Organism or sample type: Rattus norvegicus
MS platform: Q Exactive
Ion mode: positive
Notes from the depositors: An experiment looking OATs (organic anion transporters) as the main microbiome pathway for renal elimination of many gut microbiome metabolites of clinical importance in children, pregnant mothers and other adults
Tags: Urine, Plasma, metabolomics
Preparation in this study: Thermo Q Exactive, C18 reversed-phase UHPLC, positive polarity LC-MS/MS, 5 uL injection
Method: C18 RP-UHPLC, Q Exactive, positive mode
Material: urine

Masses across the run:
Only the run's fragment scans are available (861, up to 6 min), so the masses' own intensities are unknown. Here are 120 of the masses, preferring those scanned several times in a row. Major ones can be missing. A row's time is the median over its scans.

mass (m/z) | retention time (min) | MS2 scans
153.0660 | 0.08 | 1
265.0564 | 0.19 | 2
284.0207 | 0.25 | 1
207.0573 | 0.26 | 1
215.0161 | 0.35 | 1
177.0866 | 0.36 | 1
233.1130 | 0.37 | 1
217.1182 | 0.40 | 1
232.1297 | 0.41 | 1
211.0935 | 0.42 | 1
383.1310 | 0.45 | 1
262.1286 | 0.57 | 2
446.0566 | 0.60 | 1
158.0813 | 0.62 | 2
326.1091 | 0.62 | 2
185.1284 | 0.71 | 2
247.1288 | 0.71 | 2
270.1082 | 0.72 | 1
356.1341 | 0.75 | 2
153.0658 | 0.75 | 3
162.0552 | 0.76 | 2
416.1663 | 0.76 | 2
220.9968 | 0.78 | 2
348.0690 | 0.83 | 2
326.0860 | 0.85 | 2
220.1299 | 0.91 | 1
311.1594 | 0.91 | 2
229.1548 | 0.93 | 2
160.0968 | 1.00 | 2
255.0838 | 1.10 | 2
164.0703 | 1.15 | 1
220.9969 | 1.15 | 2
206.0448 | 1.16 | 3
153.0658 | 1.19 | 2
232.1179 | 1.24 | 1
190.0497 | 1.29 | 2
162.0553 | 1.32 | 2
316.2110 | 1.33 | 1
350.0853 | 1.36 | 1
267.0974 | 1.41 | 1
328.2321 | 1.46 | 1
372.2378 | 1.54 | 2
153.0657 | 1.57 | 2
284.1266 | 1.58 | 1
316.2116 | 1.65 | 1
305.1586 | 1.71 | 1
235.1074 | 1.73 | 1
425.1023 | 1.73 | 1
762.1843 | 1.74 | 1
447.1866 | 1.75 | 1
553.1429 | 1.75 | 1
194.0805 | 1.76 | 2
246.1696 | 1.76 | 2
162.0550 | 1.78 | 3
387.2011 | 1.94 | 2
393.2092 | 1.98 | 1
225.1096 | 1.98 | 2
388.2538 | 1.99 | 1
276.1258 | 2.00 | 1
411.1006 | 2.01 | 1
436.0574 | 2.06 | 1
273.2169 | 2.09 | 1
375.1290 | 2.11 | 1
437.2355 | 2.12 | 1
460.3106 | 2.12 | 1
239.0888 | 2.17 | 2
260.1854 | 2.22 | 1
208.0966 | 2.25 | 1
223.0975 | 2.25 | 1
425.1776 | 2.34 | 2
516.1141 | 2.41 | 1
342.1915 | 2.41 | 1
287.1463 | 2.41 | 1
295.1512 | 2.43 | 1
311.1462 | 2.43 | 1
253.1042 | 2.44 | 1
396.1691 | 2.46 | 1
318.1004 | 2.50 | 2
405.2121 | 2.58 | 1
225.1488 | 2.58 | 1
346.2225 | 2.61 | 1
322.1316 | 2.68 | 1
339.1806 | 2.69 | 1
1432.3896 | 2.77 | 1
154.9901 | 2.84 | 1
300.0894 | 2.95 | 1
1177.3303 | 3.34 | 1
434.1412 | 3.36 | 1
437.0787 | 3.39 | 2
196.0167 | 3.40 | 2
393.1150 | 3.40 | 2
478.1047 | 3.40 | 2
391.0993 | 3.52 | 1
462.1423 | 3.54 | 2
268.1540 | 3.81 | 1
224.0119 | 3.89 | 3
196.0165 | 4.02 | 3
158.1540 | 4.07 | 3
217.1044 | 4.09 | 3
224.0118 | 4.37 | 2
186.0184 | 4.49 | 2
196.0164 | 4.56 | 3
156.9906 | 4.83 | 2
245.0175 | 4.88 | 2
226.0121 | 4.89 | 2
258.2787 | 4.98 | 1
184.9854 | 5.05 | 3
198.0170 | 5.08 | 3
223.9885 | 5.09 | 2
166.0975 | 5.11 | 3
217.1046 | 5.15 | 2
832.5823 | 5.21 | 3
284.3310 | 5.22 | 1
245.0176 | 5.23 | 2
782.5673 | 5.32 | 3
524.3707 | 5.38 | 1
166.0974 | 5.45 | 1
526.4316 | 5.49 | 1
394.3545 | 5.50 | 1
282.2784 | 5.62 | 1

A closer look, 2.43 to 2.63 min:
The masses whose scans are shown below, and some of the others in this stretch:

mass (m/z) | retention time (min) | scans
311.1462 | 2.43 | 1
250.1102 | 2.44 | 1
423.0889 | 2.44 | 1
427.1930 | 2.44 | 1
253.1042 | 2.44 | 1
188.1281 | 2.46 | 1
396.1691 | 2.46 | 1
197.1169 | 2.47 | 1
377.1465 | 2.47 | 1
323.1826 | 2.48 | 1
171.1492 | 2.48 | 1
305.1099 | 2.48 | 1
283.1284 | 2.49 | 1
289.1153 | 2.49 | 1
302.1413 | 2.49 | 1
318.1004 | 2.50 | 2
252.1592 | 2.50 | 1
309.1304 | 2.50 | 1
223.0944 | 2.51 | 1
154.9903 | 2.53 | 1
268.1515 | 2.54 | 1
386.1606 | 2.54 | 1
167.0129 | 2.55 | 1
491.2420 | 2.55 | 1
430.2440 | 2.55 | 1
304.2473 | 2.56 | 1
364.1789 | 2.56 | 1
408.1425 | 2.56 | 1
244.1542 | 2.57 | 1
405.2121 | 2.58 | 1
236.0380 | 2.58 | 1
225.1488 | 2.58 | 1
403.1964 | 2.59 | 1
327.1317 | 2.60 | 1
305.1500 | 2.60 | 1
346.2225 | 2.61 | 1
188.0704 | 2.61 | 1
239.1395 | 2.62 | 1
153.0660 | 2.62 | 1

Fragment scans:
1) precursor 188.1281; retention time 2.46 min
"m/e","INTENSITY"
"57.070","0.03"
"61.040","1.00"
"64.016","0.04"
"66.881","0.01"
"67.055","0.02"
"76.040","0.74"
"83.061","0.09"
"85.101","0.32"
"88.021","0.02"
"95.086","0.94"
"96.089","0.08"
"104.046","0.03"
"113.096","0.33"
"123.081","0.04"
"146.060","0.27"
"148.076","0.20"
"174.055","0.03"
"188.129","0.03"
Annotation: Likely formula C9H17NO3 ([M+H]+, ion C9H18NO3+). (p = 0.96). Class: Carboxylic acids and derivatives.
Ranked candidates for C9H17NO3 [M+H]+:
  N-Heptanoylglycine, CCCCCCC(=O)NCC(=O)O 0.11
  none of these 0.89
Fragment ions:
  76.040: C2H6NO2+ (loss of C7H12O)
  85.101: C6H13+ (loss of C3H5NO3)
  95.086: C7H11+ (loss of C2H7NO3)
  113.096: C7H13O+ (loss of C2H5NO2)
  188.129: precursor

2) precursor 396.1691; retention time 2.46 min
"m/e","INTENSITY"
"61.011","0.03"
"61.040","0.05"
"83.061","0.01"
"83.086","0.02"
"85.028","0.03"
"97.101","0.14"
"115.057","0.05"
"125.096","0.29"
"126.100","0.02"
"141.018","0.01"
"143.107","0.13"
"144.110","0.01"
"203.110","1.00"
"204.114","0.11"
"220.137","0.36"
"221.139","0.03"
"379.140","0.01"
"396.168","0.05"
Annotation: Tentative composition C16H30NO8S+. (p = 0.78).
Fragment ions:
  97.101: C7H13+
  115.057: C6H11S+
  125.096: C8H13O+
  143.107: C8H15O2+
  203.110: C10H19O2S+ (loss of C6H11NO6)
  220.137: C10H22NO2S+ (loss of C6H8O6)
  396.168: precursor

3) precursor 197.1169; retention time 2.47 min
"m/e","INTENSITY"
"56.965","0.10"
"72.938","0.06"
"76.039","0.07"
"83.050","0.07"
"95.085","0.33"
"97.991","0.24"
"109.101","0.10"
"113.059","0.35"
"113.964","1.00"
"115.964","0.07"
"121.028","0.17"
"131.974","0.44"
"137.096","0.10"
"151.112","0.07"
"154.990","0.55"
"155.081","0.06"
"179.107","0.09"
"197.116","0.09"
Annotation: Tentative composition C11H17O3+. Some main peaks are unassigned, so the spectrum may be mixed.

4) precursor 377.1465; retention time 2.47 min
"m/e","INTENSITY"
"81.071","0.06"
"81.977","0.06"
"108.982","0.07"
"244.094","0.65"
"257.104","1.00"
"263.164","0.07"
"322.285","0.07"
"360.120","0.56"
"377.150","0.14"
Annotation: Likely Riboflavin, Cc1cc2nc3c(=O)[nH]c(=O)nc-3n(CC(O)C(O)C(O)CO)c2cc1C (C17H20N4O6, [M+H]+). (p = 0.77). Class: Pteridines and derivatives.
Ranked candidates for C17H20N4O6 [M+H]+:
  Riboflavin, Cc1cc2nc3c(=O)[nH]c(=O)nc-3n(CC(O)C(O)C(O)CO)c2cc1C 0.77
  none of these 0.23
Fragment ions:
  81.071: C6H9+
  244.094: C11H16O6+•
  257.104: C13H13N4O2+ (loss of C4H8O4)
  360.120: C17H18N3O6+ (loss of NH3)

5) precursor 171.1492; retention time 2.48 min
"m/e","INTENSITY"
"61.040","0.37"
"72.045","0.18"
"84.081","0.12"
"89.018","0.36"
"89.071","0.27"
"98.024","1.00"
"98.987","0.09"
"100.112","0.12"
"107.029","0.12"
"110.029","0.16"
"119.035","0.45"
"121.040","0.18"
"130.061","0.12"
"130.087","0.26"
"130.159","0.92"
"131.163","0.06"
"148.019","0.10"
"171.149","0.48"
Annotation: Tentative composition C9H19N2O+. This spectrum alone may not be enough to confirm it. Some main peaks are unassigned, so the spectrum may be mixed.

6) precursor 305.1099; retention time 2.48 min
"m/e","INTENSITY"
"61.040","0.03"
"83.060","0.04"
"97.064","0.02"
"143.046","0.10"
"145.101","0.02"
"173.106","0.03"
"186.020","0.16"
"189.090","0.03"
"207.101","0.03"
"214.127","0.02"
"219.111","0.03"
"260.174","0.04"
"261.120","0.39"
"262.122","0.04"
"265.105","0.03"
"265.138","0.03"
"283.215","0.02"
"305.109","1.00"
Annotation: Losses from the precursor: CO2 to 261.120. Fragments with one fitting formula: 83.060 C4H7N2+.

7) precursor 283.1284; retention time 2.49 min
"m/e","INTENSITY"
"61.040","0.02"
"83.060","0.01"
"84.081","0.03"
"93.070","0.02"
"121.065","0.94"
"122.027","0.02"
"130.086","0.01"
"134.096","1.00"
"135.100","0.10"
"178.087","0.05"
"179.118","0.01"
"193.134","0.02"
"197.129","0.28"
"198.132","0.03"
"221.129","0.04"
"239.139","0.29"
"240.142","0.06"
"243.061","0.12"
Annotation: Losses from the precursor: CO2 to 239.139, C3H2O3 to 197.129. Ranked ion formulas (unconfirmed): C13H19N2O5+ 0.76. If right, neutral C13H18N2O5, [M+H]+. Under C13H19N2O5+: assigned product ions: 239.139 C12H19N2O3+, 197.129 C10H17N2O2+, 178.087 C10H12NO2+, 134.096 C9H12N+, 121.065 C8H9O+.

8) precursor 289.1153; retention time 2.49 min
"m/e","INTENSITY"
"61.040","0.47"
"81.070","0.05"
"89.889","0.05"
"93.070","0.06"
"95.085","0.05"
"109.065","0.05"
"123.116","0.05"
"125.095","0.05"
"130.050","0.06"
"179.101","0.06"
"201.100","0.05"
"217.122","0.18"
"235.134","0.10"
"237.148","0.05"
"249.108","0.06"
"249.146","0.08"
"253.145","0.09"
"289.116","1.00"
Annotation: Fragments with one fitting formula: 130.050 C5H8NO3+, 123.116 C9H15+, 109.065 C7H9O+, 95.085 C7H11+, 93.070 C7H9+, 81.070 C6H9+.

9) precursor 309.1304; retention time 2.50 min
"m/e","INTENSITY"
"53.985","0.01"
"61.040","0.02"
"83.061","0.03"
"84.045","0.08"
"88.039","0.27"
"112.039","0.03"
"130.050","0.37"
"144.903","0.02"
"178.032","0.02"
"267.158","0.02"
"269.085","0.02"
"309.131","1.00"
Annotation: Ranked ion formulas (unconfirmed): C12H17N6O4+ 0.58. If right, neutral C12H16N6O4, [M+H]+. Under C12H17N6O4+: fragment formulas: 130.050 C5H8NO3+, 112.039 C5H6NO2+, 88.039 C3H6NO2+, 84.045 C4H6NO+, 83.061 C4H7N2+.

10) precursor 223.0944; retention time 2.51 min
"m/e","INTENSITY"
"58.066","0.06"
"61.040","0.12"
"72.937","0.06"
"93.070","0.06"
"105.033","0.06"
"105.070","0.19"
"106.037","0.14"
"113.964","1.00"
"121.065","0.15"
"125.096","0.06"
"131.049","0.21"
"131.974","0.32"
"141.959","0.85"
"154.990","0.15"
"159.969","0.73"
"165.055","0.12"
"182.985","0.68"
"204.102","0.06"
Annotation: Fragments with one fitting formula: 125.096 C8H13O+, 121.065 C8H9O+, 93.070 C7H9+, 58.066 C3H8N+.

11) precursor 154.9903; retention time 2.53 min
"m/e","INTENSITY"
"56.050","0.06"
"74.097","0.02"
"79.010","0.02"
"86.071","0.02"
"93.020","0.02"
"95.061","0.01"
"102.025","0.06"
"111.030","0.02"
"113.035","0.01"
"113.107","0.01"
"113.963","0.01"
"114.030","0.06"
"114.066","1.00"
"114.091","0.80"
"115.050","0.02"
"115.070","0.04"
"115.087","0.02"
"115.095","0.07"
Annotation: Not annotated.

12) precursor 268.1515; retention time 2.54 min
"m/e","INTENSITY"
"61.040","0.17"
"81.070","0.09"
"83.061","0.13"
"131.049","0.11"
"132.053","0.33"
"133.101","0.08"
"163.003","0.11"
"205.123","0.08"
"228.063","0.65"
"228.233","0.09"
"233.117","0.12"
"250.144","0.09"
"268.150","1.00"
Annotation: Fragments with one fitting formula: 81.070 C6H9+.

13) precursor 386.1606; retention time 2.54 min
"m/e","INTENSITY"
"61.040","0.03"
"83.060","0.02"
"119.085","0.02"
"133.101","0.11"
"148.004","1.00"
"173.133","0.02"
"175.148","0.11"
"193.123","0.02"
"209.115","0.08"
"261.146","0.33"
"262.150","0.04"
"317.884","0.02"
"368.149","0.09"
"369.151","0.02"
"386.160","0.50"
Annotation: Likely formula C16H29NO6S ([M+Na]+, ion C16H29NNaO6S+). (p = 0.99).
Fragment ions:
  133.101: C10H13+
  175.148: C13H19+
  209.115: C10H18NaO3+ (loss of C6H11NO3S)
  261.146: C14H22NaO3+ (loss of C2H7NO3S)
  368.149: C16H27NNaO5S+ (loss of H2O)
  386.160: precursor

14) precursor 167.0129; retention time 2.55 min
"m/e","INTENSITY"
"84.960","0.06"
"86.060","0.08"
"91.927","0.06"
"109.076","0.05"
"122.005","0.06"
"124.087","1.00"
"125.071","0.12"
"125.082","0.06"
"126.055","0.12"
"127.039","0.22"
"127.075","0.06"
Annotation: Not annotated.

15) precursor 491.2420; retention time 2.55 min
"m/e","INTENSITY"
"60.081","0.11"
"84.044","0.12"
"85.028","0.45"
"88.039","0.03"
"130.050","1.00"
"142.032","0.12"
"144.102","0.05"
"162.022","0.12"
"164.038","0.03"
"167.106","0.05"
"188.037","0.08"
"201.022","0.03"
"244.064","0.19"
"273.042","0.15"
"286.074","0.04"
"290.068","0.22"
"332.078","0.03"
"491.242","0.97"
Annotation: Fragments with one fitting formula: 144.102 C7H14NO2+, 130.050 C5H8NO3+, 85.028 C4H5O2+, 84.044 C4H6NO+, 60.081 C3H10N+. Possible markers: 85.028 (the acylcarnitine marker).

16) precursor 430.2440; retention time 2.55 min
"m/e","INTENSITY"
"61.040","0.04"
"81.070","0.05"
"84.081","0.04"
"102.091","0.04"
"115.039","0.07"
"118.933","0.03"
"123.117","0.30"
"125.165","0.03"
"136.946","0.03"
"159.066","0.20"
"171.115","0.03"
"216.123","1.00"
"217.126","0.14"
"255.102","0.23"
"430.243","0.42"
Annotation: Likely COC(=O)CCC(=O)OCCN1C(C)(C)CC(OC(=O)CCC(=O)OC)CC1(C)C (C21H35NO8, [M+H]+). (p = 0.76). Class: Carboxylic acids and derivatives.
Ranked candidates for C21H35NO8 [M+H]+:
  COC(=O)CCC(=O)OCCN1C(C)(C)CC(OC(=O)CCC(=O)OC)CC1(C)C 0.76
  none of these 0.24
Fragment ions:
  81.070: C6H9+
  102.091: C5H12NO+
  115.039: C5H7O3+
  123.117: C9H15+
  159.066: C7H11O4+
  216.123: C10H18NO4+
  430.243: precursor

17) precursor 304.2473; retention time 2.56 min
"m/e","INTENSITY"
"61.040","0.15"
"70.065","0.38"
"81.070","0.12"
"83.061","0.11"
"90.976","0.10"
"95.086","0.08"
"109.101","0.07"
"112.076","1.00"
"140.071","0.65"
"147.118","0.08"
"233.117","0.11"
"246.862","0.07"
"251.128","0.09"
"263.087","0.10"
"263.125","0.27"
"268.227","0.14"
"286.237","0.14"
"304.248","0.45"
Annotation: Losses from the precursor: H2O to 286.237, 2 H2O to 268.227. Ranked ion formulas (unconfirmed): C16H34NO4+ 0.79. If right, neutral C16H33NO4, [M+H]+. Under C16H34NO4+: peaks explained: 286.237 C16H32NO3+, 268.227 C16H30NO2+, 147.118 C11H15+, 140.071 C7H10NO2+, 112.076 C6H10NO+, 109.101 C8H13+, 95.086 C7H11+, 81.070 C6H9+, 70.065 C4H8N+.

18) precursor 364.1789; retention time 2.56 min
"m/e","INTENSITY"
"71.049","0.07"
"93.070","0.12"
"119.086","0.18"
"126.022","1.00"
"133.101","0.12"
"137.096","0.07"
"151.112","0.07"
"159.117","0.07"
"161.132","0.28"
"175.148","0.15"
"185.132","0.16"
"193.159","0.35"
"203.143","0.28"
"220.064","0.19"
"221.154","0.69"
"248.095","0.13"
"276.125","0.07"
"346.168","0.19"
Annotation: Appears at about the same time as scan 13, and the two masses fit one molecule, C16H29NO6S, as [M+Na]+ there and [M+H]+ here. That would make the ion C16H30NO6S+.
Ranked candidates for C16H29NO6S [M+H]+:
  CCCCCC(=O)CCC(=O)CCCCC(=O)NCCS(=O)(=O)O (in silico) 0.15
  CCCCCC(=O)CCCC(=O)CCCC(=O)NCCS(=O)(=O)O (in silico) 0.03
  none of these 0.82
Fragment ions:
  71.049: C4H7O+
  93.070: C7H9+
  119.086: C9H11+
  126.022: C2H8NO3S+
  133.101: C10H13+
  137.096: C9H13O+
  151.112: C10H15O+
  159.117: C12H15+
  161.132: C12H17+
  175.148: C13H19+
  185.132: C14H17+
  193.159: C13H21O+ (loss of C3H9NO5S)
  203.143: C14H19O+
  220.064: C8H14NO4S+ (loss of C8H16O2)
  221.154: C14H21O2+
  248.095: C10H18NO4S+ (loss of C6H12O2)
  276.125: C12H22NO4S+ (loss of C4H8O2)
  346.168: C16H28NO5S+ (loss of H2O)

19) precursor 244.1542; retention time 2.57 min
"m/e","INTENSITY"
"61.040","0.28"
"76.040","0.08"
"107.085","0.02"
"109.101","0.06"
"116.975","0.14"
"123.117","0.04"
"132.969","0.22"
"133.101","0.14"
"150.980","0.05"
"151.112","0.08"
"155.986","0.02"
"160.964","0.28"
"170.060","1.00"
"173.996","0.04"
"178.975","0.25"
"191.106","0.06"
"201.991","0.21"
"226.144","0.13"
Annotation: Tentative composition C12H22NO4+. Some main peaks are unassigned, so the spectrum may be mixed.

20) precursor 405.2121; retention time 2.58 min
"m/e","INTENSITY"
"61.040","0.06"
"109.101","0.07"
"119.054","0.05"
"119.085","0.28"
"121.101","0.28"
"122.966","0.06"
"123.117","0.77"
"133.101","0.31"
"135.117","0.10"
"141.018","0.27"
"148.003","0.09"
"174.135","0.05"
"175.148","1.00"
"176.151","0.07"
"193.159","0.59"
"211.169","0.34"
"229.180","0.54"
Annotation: Likely formula C19H32O9 ([M+H]+, ion C19H33O9+). (p = 0.83).
Fragment ions:
  109.101: C8H13+
  119.085: C9H11+
  121.101: C9H13+
  123.117: C9H15+
  133.101: C10H13+
  135.117: C10H15+
  141.018: C6H5O4+
  175.148: C13H19+
  193.159: C13H21O+
  211.169: C13H23O2+ (loss of C6H10O7)
  229.180: C13H25O3+ (loss of C6H8O6)

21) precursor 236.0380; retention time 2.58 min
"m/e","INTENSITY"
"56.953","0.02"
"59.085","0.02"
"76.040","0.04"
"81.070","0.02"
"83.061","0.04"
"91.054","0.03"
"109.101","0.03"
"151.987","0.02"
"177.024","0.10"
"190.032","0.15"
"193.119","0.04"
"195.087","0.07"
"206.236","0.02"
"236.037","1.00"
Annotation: Losses from the precursor: CH2O2 to 190.032. Fragments with one fitting formula: 91.054 C7H7+, 76.040 C2H6NO2+. Possible markers: 91.054 (benzyl or tropylium).

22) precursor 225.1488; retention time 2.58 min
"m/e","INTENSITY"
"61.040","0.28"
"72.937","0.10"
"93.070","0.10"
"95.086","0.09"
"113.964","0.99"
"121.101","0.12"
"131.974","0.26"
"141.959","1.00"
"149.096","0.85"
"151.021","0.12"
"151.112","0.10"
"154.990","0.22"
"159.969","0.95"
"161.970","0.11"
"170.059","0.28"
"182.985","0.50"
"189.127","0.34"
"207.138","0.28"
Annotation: Likely formula C13H20O3 ([M+H]+, ion C13H21O3+). Some main peaks are unassigned, so the spectrum may be mixed.

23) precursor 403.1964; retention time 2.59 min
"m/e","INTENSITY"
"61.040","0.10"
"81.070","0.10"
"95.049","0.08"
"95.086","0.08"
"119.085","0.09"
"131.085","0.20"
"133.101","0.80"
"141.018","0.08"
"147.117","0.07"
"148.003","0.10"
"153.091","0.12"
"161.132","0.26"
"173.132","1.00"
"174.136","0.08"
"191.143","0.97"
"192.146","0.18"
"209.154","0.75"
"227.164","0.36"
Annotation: Likely formula C19H30O9 ([M+H]+, ion C19H31O9+). (p = 0.90).
Fragment ions:
  81.070: C6H9+
  95.049: C6H7O+
  95.086: C7H11+
  119.085: C9H11+
  131.085: C10H11+
  133.101: C10H13+
  141.018: C6H5O4+
  147.117: C11H15+
  153.091: C9H13O2+
  161.132: C12H17+
  173.132: C13H17+
  191.143: C13H19O+
  209.154: C13H21O2+ (loss of C6H10O7)
  227.164: C13H23O3+ (loss of C6H8O6)

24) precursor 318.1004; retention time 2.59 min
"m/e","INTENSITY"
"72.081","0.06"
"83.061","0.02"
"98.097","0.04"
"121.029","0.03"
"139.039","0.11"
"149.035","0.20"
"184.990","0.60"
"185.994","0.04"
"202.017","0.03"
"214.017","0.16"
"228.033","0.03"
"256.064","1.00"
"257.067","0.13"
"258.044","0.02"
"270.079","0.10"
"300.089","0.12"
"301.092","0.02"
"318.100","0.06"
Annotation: Likely formula C13H19NO6S ([M+H]+, ion C13H20NO6S+). (p = 1.00). Class: Benzene and substituted derivatives.
Ranked candidates for C13H19NO6S [M+H]+:
  CCCN(CC(O)CO)S(=O)(=O)c1ccc(C(=O)O)cc1 (in silico) 0.12
  none of these 0.88
Fragment ions:
  72.081: C4H10N+
  98.097: C6H12N+
  139.039: C7H7O3+ (loss of C6H13NO3S)
  184.990: C7H5O4S+ (loss of C6H15NO2)
  214.017: C8H8NO4S+ (loss of C5H12O2)
  256.064: C11H14NO4S+ (loss of C2H6O2)
  270.079: C12H16NO4S+ (loss of CH4O2)
  300.089: C13H18NO5S+ (loss of H2O)
  318.100: precursor

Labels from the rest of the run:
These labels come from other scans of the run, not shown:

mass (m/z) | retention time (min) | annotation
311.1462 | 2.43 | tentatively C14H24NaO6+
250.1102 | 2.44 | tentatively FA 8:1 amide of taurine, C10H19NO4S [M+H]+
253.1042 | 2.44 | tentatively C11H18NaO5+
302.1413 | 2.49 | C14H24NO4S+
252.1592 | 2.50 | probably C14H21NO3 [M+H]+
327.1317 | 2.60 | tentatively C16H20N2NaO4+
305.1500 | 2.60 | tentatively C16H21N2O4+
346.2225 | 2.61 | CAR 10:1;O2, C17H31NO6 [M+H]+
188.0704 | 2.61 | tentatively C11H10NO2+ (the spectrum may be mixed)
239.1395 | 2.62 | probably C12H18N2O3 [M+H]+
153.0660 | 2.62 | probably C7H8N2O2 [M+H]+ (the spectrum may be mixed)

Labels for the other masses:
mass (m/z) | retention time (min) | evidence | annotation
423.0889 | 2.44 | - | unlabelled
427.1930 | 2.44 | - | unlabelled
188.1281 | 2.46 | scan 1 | probably C9H17NO3 [M+H]+
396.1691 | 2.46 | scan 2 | tentatively C16H30NO8S+
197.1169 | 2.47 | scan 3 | tentatively C11H17O3+ (the spectrum may be mixed)
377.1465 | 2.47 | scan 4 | likely Riboflavin, C17H20N4O6 [M+H]+
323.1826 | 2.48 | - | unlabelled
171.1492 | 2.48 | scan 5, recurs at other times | tentatively C9H19N2O+ (the spectrum may be mixed) (perhaps background, or a peak's tail)
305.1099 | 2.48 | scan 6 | unlabelled
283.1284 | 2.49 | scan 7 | unlabelled
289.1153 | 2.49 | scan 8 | unlabelled
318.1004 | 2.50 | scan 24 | probably C13H19NO6S [M+H]+
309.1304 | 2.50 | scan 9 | unlabelled
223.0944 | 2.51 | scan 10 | unlabelled
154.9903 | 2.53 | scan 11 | unlabelled
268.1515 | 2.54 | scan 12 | unlabelled
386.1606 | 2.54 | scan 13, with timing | probably [M+Na]+ of the molecule that gives 364.1789 (C16H29NO6S)
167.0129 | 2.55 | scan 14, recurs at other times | unlabelled (perhaps background, or a peak's tail)
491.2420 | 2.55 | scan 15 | unlabelled
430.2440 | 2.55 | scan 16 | likely COC(=O)CCC(=O)OCCN1C(C)(C)CC(OC(=O)CCC(=O)OC)CC1(C)C, C21H35NO8 [M+H]+, usually a lab contaminant
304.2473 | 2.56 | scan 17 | unlabelled
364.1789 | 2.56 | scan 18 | probably C16H29NO6S [M+H]+
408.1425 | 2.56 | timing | probably [M+2Na-H]+ of the molecule that gives 364.1789 (C16H29NO6S)
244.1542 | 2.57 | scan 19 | tentatively C12H22NO4+ (the spectrum may be mixed)
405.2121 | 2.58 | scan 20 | probably C19H32O9 [M+H]+
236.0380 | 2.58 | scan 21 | unlabelled
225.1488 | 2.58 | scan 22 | probably C13H20O3 [M+H]+ (the spectrum may be mixed)
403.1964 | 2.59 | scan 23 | probably C19H30O9 [M+H]+

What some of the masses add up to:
- At 2.56 min, 3 masses probably come from one molecule, C16H29NO6S: 364.1789 [M+H]+, 386.1606 [M+Na]+ and 408.1425 [M+2Na-H]+.